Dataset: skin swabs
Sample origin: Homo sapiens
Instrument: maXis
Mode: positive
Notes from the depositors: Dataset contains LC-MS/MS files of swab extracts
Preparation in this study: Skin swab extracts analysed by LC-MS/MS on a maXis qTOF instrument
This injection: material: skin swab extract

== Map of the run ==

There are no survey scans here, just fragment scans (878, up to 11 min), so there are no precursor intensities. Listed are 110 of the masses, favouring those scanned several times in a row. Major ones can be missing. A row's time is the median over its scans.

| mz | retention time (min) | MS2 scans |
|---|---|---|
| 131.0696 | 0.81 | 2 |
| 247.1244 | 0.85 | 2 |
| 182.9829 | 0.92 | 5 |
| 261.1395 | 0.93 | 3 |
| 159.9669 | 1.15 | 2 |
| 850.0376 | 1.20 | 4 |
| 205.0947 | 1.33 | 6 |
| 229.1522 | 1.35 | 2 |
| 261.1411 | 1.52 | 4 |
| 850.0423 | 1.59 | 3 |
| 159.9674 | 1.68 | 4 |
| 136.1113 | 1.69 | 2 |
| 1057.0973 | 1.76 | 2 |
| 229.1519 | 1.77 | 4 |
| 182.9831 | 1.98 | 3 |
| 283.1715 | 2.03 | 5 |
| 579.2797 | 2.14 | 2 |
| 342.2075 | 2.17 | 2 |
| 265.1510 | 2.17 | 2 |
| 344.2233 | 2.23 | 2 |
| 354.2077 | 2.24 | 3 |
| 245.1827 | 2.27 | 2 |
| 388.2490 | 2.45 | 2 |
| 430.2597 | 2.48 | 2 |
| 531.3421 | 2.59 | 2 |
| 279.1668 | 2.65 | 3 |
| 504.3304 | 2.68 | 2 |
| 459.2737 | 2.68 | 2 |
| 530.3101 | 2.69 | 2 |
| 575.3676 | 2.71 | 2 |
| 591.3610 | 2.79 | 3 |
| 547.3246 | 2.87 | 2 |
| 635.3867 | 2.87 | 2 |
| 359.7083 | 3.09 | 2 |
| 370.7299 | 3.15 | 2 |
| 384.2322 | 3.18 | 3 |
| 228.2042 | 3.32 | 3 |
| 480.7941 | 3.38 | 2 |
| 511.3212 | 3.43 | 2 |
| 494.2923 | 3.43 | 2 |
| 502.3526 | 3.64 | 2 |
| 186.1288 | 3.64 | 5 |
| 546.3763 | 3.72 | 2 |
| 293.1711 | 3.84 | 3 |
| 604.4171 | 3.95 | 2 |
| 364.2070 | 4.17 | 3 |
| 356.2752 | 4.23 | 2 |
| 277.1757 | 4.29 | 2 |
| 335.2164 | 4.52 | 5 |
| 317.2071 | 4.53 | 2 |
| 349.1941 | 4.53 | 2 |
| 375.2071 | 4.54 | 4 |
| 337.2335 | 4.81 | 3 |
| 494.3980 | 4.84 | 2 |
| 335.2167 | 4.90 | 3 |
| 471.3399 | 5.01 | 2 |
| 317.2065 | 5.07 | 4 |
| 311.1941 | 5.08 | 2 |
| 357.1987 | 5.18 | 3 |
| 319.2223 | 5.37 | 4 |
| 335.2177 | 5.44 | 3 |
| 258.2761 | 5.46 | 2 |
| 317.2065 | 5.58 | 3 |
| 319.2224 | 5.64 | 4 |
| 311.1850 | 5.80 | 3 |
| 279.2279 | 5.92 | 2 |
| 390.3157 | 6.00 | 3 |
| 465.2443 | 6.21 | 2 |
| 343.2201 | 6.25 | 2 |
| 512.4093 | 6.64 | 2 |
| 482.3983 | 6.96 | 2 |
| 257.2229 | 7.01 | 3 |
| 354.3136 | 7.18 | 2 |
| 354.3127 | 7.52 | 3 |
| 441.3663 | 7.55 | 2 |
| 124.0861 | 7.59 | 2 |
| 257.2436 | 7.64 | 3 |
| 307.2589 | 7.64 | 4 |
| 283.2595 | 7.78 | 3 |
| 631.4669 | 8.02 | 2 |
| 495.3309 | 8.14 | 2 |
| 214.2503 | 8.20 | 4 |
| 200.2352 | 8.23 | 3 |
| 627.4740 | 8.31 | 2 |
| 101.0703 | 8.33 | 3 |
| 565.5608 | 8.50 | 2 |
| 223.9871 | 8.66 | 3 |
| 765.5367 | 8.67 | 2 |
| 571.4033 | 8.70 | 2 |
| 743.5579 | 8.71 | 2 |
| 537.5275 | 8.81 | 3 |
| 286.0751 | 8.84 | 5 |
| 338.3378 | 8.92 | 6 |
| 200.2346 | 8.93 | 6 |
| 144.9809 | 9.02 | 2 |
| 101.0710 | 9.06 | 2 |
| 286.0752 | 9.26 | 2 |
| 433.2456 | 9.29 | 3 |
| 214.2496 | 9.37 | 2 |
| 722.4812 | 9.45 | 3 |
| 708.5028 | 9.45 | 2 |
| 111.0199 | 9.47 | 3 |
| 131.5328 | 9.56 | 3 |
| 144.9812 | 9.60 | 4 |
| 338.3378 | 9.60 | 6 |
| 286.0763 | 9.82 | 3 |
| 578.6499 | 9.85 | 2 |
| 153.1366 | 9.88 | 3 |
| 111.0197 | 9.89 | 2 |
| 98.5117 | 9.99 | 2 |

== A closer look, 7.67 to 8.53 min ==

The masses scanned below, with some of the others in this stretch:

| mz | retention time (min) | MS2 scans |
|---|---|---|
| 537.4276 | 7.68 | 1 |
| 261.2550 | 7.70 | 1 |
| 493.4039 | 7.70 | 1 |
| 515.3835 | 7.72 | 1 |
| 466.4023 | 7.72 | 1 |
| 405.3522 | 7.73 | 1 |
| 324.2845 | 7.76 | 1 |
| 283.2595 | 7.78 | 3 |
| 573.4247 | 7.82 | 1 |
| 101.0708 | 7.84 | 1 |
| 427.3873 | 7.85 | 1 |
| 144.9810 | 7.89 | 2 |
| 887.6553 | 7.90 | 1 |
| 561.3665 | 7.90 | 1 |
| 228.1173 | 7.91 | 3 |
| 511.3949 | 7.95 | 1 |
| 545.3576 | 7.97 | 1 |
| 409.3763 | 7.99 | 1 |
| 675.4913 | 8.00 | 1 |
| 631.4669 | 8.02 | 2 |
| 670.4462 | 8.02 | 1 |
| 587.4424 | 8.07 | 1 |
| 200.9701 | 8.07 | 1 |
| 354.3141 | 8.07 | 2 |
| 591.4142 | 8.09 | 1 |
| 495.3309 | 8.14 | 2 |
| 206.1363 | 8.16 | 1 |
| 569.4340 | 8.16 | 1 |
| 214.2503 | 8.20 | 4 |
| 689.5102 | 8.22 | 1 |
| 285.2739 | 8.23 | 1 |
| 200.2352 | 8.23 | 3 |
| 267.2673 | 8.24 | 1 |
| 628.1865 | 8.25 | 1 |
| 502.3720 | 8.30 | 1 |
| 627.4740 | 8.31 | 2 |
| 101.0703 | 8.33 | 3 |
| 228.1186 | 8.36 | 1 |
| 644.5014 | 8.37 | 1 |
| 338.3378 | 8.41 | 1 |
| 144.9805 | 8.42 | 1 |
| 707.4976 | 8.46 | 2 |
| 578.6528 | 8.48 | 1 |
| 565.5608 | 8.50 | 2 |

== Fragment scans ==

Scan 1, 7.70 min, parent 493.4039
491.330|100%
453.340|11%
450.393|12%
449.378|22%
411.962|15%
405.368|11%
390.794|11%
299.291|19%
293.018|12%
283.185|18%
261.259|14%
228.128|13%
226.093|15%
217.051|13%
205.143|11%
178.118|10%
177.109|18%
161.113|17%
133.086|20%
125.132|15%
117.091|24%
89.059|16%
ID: Ion formula C27H57O7+; adduct and structure open. A better scan would help confirm this. Some main peaks are unassigned, so the spectrum may be mixed.

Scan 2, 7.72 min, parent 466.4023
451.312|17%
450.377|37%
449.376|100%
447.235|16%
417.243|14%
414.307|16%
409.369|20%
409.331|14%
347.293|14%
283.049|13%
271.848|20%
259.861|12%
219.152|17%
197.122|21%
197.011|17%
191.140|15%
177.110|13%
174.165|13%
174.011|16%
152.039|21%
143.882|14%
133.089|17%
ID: Candidate ion formulas, none certain: C27H52N3O3+, score 0.32. Neutral losses: NH3 to 449.376.

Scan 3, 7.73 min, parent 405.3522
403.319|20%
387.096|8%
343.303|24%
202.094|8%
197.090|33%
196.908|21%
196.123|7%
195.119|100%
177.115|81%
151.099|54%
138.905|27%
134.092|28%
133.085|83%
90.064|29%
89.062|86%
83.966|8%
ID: Tentative composition C23H49O5+. A better scan would help confirm this.

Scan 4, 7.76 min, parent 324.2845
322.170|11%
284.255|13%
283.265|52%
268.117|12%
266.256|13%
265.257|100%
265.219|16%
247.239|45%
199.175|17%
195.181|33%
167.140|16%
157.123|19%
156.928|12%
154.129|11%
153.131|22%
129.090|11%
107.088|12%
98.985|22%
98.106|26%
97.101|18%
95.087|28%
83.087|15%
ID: Small ions: 97.101 C7H13+, 95.087 C7H11+, 83.087 C6H11+.

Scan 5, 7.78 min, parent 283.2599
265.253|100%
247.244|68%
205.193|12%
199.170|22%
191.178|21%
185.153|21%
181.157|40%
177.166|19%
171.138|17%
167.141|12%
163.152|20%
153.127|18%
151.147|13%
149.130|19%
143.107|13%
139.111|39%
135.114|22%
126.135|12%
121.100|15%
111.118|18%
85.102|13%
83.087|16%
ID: Ion formula C18H35O2+; adduct and structure open. A better scan would help confirm this.
Peaks: 265.253 = C18H33O+; 247.244 = C18H31+; 205.193 = C15H25+; 199.170 = C12H23O2+; 185.153 = C11H21O2+; 181.157 = C12H21O+; 171.138 = C10H19O2+; 167.141 = C11H19O+; 153.127 = C10H17O+; 151.147 = C11H19+; 143.107 = C8H15O2+; 139.111 = C9H15O+; 121.100 = C9H13+; 111.118 = C8H15+; 85.102 = C6H13+; 83.087 = C6H11+

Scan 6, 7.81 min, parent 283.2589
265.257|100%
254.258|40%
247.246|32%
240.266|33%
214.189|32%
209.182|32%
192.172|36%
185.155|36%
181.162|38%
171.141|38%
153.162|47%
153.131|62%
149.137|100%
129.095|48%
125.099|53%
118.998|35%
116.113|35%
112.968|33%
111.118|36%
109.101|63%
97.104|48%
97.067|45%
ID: Small ions: 153.162 C11H21+.

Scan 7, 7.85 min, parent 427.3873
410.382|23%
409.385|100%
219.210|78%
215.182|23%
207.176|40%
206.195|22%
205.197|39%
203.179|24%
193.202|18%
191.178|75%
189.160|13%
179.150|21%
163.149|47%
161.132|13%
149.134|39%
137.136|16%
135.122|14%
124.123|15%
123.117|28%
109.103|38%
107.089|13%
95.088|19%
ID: Small ions: 163.149 C12H19+, 149.134 C11H17+, 123.117 C9H15+.

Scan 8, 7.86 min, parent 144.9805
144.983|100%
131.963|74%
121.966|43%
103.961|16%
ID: Likely inorganic or metal-containing ion.

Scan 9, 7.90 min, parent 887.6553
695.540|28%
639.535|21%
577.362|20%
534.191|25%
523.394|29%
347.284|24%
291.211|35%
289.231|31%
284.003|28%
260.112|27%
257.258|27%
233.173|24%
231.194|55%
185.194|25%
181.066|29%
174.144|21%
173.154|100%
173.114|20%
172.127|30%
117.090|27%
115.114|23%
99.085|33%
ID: Tentative composition C46H95O15+. A better scan would help confirm this.

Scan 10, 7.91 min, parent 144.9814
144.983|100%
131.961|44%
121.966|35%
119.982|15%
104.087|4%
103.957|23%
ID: Tentative composition C2H7ClO3P+. Some main peaks are unassigned, so the spectrum may be mixed.

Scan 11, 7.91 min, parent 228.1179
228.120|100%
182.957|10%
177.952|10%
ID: Ion formula C9H19NNaO4+; adduct and structure open. Another ion of the same compound would help confirm this.

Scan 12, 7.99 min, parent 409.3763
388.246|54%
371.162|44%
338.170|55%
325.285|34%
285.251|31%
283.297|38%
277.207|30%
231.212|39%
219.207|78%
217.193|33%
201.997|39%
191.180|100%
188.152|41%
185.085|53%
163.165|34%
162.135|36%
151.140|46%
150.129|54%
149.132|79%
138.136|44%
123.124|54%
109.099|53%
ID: Candidate ion formulas, none certain: C25H49N2O2+, score 0.09. Small ions: 150.129 C10H16N+.

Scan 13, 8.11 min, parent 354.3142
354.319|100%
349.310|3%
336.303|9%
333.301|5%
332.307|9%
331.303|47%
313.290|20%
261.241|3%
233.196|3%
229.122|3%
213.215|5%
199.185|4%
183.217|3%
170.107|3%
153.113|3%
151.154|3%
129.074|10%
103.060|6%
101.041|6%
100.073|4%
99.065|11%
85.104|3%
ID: Neutral losses: H2O to 336.303. Small ions: 99.065 C3H7N4+.

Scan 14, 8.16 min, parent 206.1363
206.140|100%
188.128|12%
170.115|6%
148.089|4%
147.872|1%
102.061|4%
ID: Ion C9H20NO4+, likely [M+H]+ of C9H19NO4; structure open.

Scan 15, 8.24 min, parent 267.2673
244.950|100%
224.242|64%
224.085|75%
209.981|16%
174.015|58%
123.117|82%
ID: Ion formula C18H35O+; adduct and structure open. A better scan would help confirm this. Some main peaks are unassigned, so the spectrum may be mixed.

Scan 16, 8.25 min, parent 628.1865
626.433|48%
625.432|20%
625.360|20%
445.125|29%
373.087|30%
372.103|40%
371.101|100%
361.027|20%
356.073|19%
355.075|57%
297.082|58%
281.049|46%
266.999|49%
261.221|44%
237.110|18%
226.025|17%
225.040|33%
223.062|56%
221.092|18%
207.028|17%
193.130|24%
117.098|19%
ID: No confident match or formula.

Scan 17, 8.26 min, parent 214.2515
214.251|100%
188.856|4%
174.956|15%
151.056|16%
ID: Tentative composition C14H32N+.

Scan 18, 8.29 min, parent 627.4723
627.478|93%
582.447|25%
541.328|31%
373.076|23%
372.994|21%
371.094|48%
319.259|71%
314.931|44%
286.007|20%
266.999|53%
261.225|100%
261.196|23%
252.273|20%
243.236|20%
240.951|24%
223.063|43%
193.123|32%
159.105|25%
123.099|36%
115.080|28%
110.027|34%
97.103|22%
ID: Neutral losses: CH3NO to 582.447. Small ions: 97.103 C7H13+.

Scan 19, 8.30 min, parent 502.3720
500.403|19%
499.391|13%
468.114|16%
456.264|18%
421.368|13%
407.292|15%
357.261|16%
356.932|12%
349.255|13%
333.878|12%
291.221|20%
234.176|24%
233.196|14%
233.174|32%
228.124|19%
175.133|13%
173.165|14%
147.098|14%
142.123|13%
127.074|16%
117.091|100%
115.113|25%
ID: Tentative composition C27H52NO7+.
Peaks: 357.261 = C20H37O5+; 349.255 = C18H37O6+; 233.174 = C12H25O4+; 228.124 = C11H18NO4+; 175.133 = C9H19O3+; 142.123 = C8H16NO+; 127.074 = C7H11O2+; 117.091 = C6H13O2+; 115.113 = C7H15O+

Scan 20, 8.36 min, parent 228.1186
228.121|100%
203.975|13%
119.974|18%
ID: Ion formula C9H19NNaO4+; adduct and structure open. Another ion of the same compound would help confirm this.

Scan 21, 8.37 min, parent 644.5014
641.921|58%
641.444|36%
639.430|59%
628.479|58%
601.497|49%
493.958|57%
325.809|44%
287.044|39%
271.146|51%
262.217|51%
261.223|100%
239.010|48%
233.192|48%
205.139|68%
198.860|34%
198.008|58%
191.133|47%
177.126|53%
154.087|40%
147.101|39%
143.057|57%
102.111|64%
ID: Neutral losses: HNCO to 601.497.

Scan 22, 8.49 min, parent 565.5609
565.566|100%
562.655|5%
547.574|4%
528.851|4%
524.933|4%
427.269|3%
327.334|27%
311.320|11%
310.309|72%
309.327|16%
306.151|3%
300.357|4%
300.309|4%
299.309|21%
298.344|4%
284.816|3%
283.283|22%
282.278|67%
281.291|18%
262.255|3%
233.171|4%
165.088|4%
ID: Likely N-[2-(hexadecanoylamino)ethyl]octadecanamide, CCCCCCCCCCCCCCCCCC(=O)NCCNC(=O)CCCCCCCCCCCCCCC or a close isomer (C36H72N2O2, [M+H]+).
Peaks: 565.566 = C36H73N2O2+ (precursor); 327.334 = C20H43N2O+; 310.309 = C20H40NO+; 309.327 = C20H41N2+; 298.344 = C20H44N+; 282.278 = C18H36NO+; 281.291 = C18H37N2+; 262.255 = C18H32N+

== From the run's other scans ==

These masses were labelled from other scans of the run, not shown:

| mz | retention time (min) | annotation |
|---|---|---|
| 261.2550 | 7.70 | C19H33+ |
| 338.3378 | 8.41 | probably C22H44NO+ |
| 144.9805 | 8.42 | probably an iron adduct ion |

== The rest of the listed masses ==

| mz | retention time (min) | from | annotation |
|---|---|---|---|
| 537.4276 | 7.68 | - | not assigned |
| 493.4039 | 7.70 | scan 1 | probably C27H57O7+ (the spectrum may be mixed) |
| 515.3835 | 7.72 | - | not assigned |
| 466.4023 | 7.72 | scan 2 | not assigned |
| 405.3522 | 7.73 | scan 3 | tentatively C23H49O5+ |
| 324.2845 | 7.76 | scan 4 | not assigned |
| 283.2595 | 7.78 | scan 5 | probably C18H35O2+ |
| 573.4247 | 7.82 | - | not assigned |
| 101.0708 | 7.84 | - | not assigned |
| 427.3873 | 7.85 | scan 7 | not assigned |
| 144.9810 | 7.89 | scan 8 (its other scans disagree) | probably an inorganic or metal-containing ion |
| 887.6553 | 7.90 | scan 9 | tentatively C46H95O15+ |
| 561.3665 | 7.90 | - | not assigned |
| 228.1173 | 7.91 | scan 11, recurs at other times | probably C9H19NNaO4+ (perhaps background, or a peak's tail) |
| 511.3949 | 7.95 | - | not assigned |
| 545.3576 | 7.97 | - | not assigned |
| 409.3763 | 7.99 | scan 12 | not assigned |
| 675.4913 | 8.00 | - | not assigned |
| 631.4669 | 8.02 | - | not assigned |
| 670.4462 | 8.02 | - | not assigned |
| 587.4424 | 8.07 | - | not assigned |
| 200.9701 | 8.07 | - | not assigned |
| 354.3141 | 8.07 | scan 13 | not assigned |
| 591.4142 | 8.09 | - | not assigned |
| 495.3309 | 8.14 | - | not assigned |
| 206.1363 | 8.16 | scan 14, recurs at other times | probably C9H19NO4 [M+H]+ (perhaps background, or a peak's tail) |
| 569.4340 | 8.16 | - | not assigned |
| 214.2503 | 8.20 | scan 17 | tentatively C14H32N+ |
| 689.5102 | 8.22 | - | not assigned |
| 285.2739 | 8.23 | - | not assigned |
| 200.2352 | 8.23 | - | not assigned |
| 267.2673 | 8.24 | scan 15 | probably C18H35O+ (the spectrum may be mixed) |
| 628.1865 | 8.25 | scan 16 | not assigned |
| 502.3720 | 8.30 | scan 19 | tentatively C27H52NO7+ |
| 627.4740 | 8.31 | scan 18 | not assigned |
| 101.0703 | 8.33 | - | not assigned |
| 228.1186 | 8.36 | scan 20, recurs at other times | probably C9H19NNaO4+ (perhaps background, or a peak's tail) |
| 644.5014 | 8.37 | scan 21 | not assigned |
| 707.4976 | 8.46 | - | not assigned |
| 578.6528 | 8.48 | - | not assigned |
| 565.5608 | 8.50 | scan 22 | likely N-[2-(hexadecanoylamino)ethyl]octadecanamide or an isomer, C36H72N2O2 [M+H]+, usually a lab contaminant |